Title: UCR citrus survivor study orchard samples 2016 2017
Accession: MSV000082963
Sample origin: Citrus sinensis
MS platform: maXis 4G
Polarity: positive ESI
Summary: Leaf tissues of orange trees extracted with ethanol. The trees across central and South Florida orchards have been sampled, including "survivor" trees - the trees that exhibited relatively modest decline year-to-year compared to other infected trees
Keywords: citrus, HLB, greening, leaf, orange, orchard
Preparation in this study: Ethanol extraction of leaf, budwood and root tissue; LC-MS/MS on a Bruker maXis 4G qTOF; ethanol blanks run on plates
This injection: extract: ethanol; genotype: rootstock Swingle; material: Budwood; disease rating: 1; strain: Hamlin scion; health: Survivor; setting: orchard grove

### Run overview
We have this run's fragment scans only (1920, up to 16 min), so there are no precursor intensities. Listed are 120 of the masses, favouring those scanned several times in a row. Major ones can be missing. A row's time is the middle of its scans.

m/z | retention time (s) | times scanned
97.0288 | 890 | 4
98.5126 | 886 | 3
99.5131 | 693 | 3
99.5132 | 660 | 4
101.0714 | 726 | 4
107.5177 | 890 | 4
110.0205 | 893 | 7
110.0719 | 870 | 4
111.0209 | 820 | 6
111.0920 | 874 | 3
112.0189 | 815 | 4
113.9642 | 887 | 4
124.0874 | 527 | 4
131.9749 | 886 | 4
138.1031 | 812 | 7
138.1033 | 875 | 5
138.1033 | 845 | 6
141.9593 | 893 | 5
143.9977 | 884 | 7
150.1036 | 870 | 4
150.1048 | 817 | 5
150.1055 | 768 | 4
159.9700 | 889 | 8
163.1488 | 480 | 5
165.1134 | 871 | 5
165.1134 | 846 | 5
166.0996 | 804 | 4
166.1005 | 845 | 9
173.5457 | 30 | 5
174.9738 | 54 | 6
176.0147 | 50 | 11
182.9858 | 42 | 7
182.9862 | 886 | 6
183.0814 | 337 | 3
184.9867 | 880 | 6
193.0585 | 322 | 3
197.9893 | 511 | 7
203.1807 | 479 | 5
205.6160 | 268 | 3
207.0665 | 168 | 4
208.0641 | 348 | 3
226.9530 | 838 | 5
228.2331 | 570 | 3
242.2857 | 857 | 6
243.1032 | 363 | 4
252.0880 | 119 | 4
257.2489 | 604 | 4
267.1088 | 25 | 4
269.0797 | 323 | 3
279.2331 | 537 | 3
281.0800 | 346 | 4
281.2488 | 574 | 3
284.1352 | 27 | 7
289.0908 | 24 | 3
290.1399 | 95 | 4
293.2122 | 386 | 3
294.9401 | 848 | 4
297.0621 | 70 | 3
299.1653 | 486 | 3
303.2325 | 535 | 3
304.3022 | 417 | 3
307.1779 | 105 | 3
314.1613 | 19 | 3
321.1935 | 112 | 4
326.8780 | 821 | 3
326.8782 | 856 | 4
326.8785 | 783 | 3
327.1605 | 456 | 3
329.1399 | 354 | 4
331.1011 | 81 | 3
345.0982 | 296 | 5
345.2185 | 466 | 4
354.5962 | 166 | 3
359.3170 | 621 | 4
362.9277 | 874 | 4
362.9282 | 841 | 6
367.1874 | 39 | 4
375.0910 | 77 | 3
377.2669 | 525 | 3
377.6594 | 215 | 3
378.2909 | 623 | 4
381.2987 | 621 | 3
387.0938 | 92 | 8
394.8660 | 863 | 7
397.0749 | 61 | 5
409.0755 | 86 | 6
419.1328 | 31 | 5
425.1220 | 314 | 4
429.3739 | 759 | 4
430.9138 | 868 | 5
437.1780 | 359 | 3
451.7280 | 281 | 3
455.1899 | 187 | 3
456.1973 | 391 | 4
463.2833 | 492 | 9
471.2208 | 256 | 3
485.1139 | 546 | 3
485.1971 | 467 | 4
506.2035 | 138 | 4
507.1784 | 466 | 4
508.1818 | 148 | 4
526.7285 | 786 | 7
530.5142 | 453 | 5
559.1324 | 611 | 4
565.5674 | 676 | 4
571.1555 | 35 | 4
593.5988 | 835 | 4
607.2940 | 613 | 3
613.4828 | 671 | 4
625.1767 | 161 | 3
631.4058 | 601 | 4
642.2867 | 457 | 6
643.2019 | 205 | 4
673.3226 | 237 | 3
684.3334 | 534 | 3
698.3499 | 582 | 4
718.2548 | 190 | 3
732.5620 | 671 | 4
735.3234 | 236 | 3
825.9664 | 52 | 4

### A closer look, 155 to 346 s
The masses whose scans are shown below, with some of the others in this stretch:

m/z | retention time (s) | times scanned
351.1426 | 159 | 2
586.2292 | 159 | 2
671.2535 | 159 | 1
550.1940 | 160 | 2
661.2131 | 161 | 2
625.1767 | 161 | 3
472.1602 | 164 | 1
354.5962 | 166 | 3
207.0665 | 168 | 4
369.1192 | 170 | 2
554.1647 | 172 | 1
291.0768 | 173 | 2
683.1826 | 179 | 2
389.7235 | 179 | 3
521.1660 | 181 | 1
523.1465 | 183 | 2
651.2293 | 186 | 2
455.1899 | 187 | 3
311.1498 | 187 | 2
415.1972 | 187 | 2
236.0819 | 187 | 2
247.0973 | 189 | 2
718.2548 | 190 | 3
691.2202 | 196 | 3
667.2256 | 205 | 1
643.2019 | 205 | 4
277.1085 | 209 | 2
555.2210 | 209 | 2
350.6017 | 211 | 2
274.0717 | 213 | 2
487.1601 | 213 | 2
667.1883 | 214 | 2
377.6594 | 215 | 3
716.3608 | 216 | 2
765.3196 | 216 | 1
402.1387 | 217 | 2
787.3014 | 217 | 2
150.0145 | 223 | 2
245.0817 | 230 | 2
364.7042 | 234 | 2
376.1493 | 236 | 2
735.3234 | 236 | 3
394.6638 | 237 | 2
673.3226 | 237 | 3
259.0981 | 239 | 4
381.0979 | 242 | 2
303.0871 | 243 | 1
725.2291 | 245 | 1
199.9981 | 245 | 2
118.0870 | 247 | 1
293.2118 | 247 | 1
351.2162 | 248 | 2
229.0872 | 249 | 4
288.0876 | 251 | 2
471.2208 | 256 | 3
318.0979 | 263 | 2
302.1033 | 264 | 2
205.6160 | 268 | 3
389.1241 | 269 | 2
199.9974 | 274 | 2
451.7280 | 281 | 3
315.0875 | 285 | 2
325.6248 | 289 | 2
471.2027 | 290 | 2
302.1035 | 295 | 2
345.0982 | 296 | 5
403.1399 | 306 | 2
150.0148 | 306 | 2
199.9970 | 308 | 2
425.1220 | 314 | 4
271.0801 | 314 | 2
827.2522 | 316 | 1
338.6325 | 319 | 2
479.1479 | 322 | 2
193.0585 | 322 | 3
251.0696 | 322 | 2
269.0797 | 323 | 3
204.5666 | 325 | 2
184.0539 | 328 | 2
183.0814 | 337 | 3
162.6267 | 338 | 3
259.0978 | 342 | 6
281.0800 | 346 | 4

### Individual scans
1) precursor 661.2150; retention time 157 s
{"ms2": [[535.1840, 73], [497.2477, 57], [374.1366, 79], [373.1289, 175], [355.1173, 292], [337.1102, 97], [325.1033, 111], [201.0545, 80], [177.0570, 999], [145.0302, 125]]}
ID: Ion formula C32H37O15+; adduct and structure open.
Annotated peaks:
145.0302 C9H5O2+
177.0570 C10H9O3+
201.0545 C12H9O3+
337.1102 C20H17O5+
355.1173 C20H19O6+
373.1289 C20H21O7+
535.1840 C26H31O12+

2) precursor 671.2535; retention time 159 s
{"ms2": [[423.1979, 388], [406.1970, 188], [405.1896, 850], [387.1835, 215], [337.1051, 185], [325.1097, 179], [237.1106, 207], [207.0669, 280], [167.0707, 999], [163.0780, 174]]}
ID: Tentative composition C31H43O16+. A better scan would help confirm this.
Annotated peaks:
167.0707 C9H11O3+
207.0669 C11H11O4+
325.1097 C19H17O5+
387.1835 C22H27O6+
405.1896 C22H29O7+

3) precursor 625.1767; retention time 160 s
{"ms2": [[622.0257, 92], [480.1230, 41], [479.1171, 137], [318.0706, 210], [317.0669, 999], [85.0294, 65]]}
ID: Neutral formula C28H32O16 ([M+H]+); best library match isorhamnetin-3-O-rutinoside, SMILES COc1cc(-c2oc3cc(O)cc(O)c3c(=O)c2OC2OC(COC3OC(C)C(O)C(O)C3O)C(O)C(O)C2O)ccc1O. The isomer Isorhamnetin 3-O-neohesperidoside (COc1cc(-c2oc3cc(O)cc(O)c3c(=O)c2OC2OC(CO)C(O)C(O)C2OC2OC(C)C(O)C(O)C2O)ccc1O) fits about as well. Class: Phenylpropanoids and polyketides > Flavonoids.
Annotated peaks:
85.0294 C4H5O2+
317.0669 C16H13O7+
479.1171 C22H23O12+

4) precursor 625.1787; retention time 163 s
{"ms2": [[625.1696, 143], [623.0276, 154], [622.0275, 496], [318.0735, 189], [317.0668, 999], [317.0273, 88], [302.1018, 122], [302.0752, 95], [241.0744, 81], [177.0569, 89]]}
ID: Ion formula C28H33O16+; adduct and structure open. Likely class: Flavonoids.
Annotated peaks:
177.0569 C10H9O3+
317.0668 C16H13O7+

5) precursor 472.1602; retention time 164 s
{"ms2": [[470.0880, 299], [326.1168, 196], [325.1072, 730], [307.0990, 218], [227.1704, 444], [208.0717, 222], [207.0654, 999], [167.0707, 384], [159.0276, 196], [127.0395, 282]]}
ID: No confident formula. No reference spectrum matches.

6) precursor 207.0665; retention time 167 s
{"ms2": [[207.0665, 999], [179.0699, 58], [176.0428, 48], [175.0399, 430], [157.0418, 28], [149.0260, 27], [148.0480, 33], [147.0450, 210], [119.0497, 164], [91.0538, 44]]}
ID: Ion formula C11H11O4+; adduct and structure open. Likely class: Cinnamic acids and derivatives. Possibly formed in the source.
Annotated peaks:
91.0538 C7H7+
119.0497 C8H7O+ (loss of C3H4O3)
147.0450 C9H7O2+ (loss of C2H4O2)
175.0399 C10H7O3+ (loss of CH4O)
179.0699 C10H11O3+ (loss of CO)
207.0665 precursor

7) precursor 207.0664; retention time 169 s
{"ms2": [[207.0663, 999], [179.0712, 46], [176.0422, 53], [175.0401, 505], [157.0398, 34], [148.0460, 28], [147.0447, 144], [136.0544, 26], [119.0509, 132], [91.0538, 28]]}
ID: Ion formula C11H11O4+; adduct and structure open. Likely class: Cinnamic acids and derivatives. Possibly formed in the source.
Annotated peaks:
91.0538 C7H7+
119.0509 C8H7O+ (loss of C3H4O3)
147.0447 C9H7O2+ (loss of C2H4O2)
175.0401 C10H7O3+ (loss of CH4O)
179.0712 C10H11O3+ (loss of CO)
207.0663 precursor

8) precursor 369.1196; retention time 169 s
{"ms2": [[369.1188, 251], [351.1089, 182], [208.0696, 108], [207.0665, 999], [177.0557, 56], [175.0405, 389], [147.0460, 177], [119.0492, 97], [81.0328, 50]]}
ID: Ion formula C17H21O9+; adduct and structure open. Likely class: Cinnamic acids and derivatives.
Annotated peaks:
81.0328 C5H5O+
119.0492 C8H7O+
147.0460 C9H7O2+
175.0405 C10H7O3+
177.0557 C10H9O3+
207.0665 C11H11O4+
351.1089 C17H19O8+ (loss of H2O)
369.1188 precursor

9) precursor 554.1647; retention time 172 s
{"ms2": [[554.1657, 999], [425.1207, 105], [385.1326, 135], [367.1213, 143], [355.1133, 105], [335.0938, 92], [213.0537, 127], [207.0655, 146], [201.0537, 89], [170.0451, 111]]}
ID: Tentative composition C26H29NNaO11+. Another ion of the same compound would help confirm this.
Annotated peaks:
170.0451 C7H8NO4+
425.1207 C21H22NaO8+
554.1657 precursor

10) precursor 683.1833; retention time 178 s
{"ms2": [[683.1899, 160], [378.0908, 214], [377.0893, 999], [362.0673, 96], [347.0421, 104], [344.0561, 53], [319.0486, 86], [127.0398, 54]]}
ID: Likely formula C30H34O18 ([M+H]+, ion C30H35O18+).
Annotated peaks:
127.0398 C6H7O3+
319.0486 C15H11O8+
347.0421 C16H11O9+
377.0893 C18H17O9+
683.1899 precursor

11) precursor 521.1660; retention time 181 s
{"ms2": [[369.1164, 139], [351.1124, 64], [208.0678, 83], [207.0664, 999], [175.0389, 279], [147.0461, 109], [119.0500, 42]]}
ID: Tentative composition C25H29O12+.
Annotated peaks:
119.0500 C8H7O+
147.0461 C9H7O2+
175.0389 C10H7O3+
207.0664 C11H11O4+
351.1124 C17H19O8+

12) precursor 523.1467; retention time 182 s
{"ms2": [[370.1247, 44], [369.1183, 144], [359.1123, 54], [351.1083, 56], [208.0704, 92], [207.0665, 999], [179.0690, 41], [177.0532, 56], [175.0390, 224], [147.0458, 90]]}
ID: Likely formula C24H26O13 ([M+H]+, ion C24H27O13+). Likely class: Organooxygen compounds.
Annotated peaks:
147.0458 C9H7O2+
175.0390 C10H7O3+
207.0665 C11H11O4+
351.1083 C17H19O8+
359.1123 C19H19O7+
369.1183 C17H21O9+

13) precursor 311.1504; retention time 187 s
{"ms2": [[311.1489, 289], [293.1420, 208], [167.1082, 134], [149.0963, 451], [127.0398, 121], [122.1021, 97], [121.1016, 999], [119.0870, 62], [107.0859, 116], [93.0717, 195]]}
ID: Ion formula C16H23O6+; adduct and structure open.
Annotated peaks:
93.0717 C7H9+
107.0859 C8H11+
119.0870 C9H11+
121.1016 C9H13+
127.0398 C6H7O3+
149.0963 C10H13O+
167.1082 C10H15O2+
293.1420 C16H21O5+ (loss of H2O)
311.1489 precursor

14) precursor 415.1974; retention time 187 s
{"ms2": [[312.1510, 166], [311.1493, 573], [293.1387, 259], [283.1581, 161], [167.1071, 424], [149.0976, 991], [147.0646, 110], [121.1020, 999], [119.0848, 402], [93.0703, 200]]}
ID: Ion formula C20H31O9+; adduct and structure open.
Annotated peaks:
93.0703 C7H9+
119.0848 C9H11+
121.1020 C9H13+
147.0646 C6H11O4+
149.0976 C10H13O+
167.1071 C10H15O2+
293.1387 C16H21O5+
311.1493 C16H23O6+

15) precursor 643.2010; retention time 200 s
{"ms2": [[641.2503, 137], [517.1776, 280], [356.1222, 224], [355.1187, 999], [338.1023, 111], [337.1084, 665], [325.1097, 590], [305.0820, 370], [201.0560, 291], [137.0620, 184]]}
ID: Ion formula C32H35O14+; adduct and structure open. Likely class: 2-arylbenzofuran flavonoids.
Annotated peaks:
201.0560 C12H9O3+
305.0820 C19H13O4+
325.1097 C19H17O5+
337.1084 C20H17O5+
355.1187 C20H19O6+
517.1776 C26H29O11+

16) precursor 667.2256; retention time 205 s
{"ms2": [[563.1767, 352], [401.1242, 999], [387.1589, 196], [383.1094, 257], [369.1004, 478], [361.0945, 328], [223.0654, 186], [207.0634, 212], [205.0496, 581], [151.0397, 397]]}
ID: Likely formula C31H38O16 ([M+H]+, ion C31H39O16+).
Annotated peaks:
151.0397 C8H7O3+
205.0496 C11H9O4+
361.0945 C18H17O8+
369.1004 C20H17O7+
401.1242 C21H21O8+
563.1767 C27H31O13+

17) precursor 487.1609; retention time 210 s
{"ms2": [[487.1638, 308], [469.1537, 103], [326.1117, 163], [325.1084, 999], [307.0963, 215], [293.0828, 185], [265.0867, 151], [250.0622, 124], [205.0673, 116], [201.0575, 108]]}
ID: Ion formula C25H27O10+; adduct and structure open.
Annotated peaks:
205.0673 C15H9O+
265.0867 C17H13O3+
293.0828 C18H13O4+
307.0963 C19H15O4+
325.1084 C19H17O5+
469.1537 C25H25O9+ (loss of H2O)
487.1638 precursor

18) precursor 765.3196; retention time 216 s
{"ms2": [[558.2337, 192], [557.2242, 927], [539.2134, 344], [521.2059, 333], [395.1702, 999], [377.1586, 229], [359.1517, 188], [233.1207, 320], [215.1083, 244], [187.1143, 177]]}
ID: Tentative composition C34H53O19+.
Annotated peaks:
187.1143 C13H15O+
215.1083 C14H15O2+
359.1517 C20H23O6+
395.1702 C20H27O8+
521.2059 C19H37O16+
539.2134 C26H35O12+
557.2242 C26H37O13+

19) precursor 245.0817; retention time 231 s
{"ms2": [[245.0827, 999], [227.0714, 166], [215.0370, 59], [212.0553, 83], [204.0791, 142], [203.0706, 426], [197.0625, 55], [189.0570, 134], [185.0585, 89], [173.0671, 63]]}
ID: Ion formula C14H13O4+; adduct and structure open.
Possible structures for C14H12O4 [M+H]+ (probability):
Suberenone, COc1cc2oc(=O)ccc2cc1C=CC(C)=O: 17%
7-methoxy-8-[(E)-3-oxobut-1-enyl]chromen-2-one, COc1ccc2ccc(=O)oc2c1C=CC(C)=O: 7%
7-Acetonyl-5-hydroxy-6-methyl-1,4-NQ, CC(=O)Cc1cc2c(c(O)c1C)C(=O)C=CC2=O: 4%
other: 72%
Annotated peaks:
189.0570 C11H9O3+ (loss of C3H4O)
197.0625 C13H9O2+ (loss of CH4O2)
203.0706 C12H11O3+ (loss of C2H2O)
227.0714 C14H11O3+ (loss of H2O)
245.0827 precursor

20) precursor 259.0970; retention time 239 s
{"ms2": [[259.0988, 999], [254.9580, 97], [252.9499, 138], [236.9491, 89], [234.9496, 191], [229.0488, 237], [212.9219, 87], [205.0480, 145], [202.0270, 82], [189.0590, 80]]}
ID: Tentative composition C15H15O4+.

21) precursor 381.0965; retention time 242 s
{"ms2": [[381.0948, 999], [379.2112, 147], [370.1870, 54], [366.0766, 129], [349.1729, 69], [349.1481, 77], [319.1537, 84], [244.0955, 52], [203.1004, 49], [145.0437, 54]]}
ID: Tentative composition C19H18NaO7+. A better scan would help confirm this.

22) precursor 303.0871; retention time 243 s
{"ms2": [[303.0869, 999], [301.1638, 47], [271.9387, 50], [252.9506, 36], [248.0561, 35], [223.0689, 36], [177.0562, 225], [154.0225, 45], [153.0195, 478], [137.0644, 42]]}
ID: Likely formula C16H14O6 ([M+H]+, ion C16H15O6+).
Possible structures for C16H14O6 [M+H]+ (probability):
COc1ccc(C=CC(=O)c2c(O)cc(O)cc2O)cc1O: 8%
COc1ccc(O)c(C=CC(=O)c2c(O)cc(C)oc2=O)c1: 6%
other: 86%
Annotated peaks:
153.0195 C7H5O4+
177.0562 C10H9O3+
303.0869 precursor

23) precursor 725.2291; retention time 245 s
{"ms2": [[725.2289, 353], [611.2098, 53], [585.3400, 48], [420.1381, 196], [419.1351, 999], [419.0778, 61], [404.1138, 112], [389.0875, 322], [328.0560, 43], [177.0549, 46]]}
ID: [M+H]+ of C33H40O18; a weak lead is Natsudaidain 3-(4-O-3-hydroxy-3-methylglutaroylglucoside), COc1ccc(-c2oc3c(OC)c(OC)c(OC)c(OC)c3c(=O)c2OC2OC(CO)C(OC(=O)CC(C)(O)CC(=O)O)C(O)C2O)cc1OC or something close to it. Likely class: Flavonoids.
Possible structures for C33H40O18 [M+H]+ (probability):
Natsudaidain 3-(4-O-3-hydroxy-3-methylglutaroylglucoside), COc1ccc(-c2oc3c(OC)c(OC)c(OC)c(OC)c3c(=O)c2OC2OC(CO)C(OC(=O)CC(C)(O)CC(=O)O)C(O)C2O)cc1OC: 43%
COc1ccc(-c2oc3c(OC)c(OC)c(OC)c(OC)c3c(=O)c2OC2OC(COC(=O)CC(C)(O)CC(=O)O)C(O)C(O)C2O)cc1OC: 36%
other: 21%
Annotated peaks:
177.0549 C10H9O3+
389.0875 C19H17O9+
419.1351 C21H23O9+
611.2098 C32H35O12+

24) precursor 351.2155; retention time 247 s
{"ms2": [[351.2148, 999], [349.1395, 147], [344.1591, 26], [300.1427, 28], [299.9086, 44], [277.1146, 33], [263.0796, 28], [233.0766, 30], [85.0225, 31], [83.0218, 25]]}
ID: Ion formula C18H32NaO5+; adduct and structure open. Another ion of the same compound would help confirm this.

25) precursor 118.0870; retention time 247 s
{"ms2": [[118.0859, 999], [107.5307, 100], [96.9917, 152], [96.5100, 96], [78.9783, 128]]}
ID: Tentative composition C5H12NO2+. A better scan would help confirm this.

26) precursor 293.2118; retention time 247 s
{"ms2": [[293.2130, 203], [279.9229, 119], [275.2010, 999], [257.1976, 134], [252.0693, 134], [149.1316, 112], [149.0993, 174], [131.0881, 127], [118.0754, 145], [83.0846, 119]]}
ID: Tentative composition C18H29O3+.
Annotated peaks:
83.0846 C6H11+
149.1316 C11H17+
275.2010 C18H27O2+ (loss of H2O)
293.2130 precursor

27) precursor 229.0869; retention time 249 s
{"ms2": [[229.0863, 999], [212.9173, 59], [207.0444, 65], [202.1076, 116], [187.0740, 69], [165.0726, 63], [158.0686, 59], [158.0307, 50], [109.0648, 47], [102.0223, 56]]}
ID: Tentative composition C14H13O3+.

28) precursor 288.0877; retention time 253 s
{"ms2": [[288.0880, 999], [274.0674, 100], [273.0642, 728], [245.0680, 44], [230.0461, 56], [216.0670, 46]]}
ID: Likely formula C15H13NO5 ([M+H]+, ion C15H14NO5+).
Annotated peaks:
216.0670 C12H10NO3+ (loss of C3H4O2)
230.0461 C12H8NO4+ (loss of C3H6O)
288.0880 precursor

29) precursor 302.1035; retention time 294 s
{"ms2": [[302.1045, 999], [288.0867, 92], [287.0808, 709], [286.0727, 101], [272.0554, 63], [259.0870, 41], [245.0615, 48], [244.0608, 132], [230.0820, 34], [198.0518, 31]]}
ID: Likely formula C16H15NO5 ([M+H]+, ion C16H16NO5+).
Possible structures for C16H15NO5 [M+H]+ (probability):
Citpressine I, COc1cc(O)c2c(=O)c3ccc(O)c(OC)c3n(C)c2c1: 32%
grandisine I, COc1cc(O)c2c(=O)c3ccc(OC)c(O)c3n(C)c2c1: 9%
other: 59%
Annotated peaks:
230.0820 C13H12NO3+ (loss of C3H4O2)
244.0608 C13H10NO4+ (loss of C3H6O)
272.0554 C14H10NO5+ (loss of C2H6)
286.0727 C15H12NO5+ (loss of CH4)
302.1045 precursor

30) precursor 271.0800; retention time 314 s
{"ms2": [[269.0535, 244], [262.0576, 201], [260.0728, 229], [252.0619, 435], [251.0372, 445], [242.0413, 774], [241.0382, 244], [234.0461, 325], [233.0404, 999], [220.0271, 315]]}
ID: No confident formula. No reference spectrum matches.

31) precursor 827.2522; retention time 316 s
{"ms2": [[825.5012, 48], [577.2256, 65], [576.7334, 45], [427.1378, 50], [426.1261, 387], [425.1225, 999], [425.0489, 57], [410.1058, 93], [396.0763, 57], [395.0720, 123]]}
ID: Tentative composition C42H44NaO16+. Another ion of the same compound would help confirm this.

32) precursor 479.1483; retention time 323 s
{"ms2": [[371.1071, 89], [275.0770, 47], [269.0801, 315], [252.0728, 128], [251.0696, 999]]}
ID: Ion formula C28H24NaO6+; adduct and structure open. Likely class: Coumarins and derivatives.

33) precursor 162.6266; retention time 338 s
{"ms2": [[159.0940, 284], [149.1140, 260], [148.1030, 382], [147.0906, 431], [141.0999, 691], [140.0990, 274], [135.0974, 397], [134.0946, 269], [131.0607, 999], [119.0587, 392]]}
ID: No confident formula. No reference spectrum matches.

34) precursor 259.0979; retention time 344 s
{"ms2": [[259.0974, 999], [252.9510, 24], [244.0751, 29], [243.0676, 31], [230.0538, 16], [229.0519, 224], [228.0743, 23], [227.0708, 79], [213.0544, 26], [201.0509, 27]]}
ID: Formula C15H14O4, ion [M+H]+. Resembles Xanthoxyletin (COc1c2c(cc3oc(=O)ccc13)OC(C)(C)C=C2) but not peak for peak; possibly an isomer. (Phenylpropanoids and polyketides > Coumarins and derivatives).
Annotated peaks:
213.0544 C13H9O3+ (loss of C2H6O)
227.0708 C14H11O3+ (loss of CH4O)
229.0519 C13H9O4+ (loss of C2H6)
243.0676 C14H11O4+ (loss of CH4)
259.0974 precursor

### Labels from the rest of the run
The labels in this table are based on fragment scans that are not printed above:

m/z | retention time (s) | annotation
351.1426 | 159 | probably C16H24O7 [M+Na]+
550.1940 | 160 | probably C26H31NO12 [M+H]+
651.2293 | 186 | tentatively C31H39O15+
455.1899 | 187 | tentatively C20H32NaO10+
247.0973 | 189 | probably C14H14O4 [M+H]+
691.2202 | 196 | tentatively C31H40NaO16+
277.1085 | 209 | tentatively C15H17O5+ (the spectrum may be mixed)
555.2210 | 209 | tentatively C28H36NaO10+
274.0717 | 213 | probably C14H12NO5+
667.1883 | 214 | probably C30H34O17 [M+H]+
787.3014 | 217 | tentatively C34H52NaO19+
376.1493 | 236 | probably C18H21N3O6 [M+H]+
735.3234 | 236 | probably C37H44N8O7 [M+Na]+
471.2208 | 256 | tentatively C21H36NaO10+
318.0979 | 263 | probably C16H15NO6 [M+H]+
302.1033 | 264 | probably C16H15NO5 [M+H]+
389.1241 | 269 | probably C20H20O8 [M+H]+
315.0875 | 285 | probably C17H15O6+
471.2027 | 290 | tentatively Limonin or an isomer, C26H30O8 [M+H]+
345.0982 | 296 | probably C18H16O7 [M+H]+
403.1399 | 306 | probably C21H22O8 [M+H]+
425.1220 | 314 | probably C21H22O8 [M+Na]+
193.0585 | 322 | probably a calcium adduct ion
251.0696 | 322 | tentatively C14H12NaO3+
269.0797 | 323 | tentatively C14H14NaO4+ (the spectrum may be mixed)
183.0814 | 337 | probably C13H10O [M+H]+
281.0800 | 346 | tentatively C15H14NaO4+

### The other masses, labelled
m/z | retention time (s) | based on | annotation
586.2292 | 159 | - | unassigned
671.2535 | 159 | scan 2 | tentatively C31H43O16+
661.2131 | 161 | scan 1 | C32H37O15+
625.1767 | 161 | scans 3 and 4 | putatively isorhamnetin-3-O-rutinoside or an isomer, C28H32O16 [M+H]+
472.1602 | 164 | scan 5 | unassigned
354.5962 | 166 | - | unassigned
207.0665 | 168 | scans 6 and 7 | C11H11O4+
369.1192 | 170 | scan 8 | C17H21O9+
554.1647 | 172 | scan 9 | tentatively C26H29NNaO11+
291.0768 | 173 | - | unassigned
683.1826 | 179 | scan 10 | probably C30H34O18 [M+H]+
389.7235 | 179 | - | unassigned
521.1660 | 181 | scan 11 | tentatively C25H29O12+
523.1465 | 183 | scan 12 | probably C24H26O13 [M+H]+
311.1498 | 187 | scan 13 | C16H23O6+
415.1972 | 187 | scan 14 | C20H31O9+
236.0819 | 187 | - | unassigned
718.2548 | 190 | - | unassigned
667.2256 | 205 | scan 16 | probably C31H38O16 [M+H]+
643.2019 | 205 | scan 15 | C32H35O14+
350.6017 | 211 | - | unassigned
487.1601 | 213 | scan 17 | C25H27O10+
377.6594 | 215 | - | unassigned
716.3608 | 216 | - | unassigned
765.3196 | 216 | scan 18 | tentatively C34H53O19+
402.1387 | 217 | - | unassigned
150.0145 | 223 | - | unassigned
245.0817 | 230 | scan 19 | C14H13O4+
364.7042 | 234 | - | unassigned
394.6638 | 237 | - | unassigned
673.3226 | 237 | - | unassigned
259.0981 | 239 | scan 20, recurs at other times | tentatively C15H15O4+ (perhaps background, or a peak's tail)
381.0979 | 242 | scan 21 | tentatively C19H18NaO7+
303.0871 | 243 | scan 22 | probably C16H14O6 [M+H]+
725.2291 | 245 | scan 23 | tentatively Natsudaidain 3-(4-O-3-hydroxy-3-methylglutaroylglucoside) or an isomer, C33H40O18 [M+H]+
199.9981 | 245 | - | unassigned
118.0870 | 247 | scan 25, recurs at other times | tentatively C5H12NO2+ (perhaps background, or a peak's tail)
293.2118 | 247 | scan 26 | tentatively C18H29O3+
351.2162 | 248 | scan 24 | probably C18H32NaO5+
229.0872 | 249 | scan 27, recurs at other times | tentatively C14H13O3+ (perhaps background, or a peak's tail)
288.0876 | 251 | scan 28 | probably C15H13NO5 [M+H]+
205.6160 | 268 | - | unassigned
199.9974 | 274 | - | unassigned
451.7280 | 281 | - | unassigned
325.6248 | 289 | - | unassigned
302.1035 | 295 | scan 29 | probably C16H15NO5 [M+H]+
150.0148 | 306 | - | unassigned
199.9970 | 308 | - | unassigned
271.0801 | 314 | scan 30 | unassigned
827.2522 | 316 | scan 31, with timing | probably [2M+Na]+ of the molecule that gives 425.1220 (C21H22O8)
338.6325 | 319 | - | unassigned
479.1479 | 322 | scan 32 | C28H24NaO6+
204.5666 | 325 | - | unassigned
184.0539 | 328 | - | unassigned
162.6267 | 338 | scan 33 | unassigned
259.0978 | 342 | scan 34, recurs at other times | tentatively Xanthoxyletin or an isomer, C15H14O4 [M+H]+ (perhaps background, or a peak's tail)

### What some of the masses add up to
- At 314 s, 2 masses probably come from one molecule, C21H22O8: 425.1220 [M+Na]+ and 827.2522 [2M+Na]+.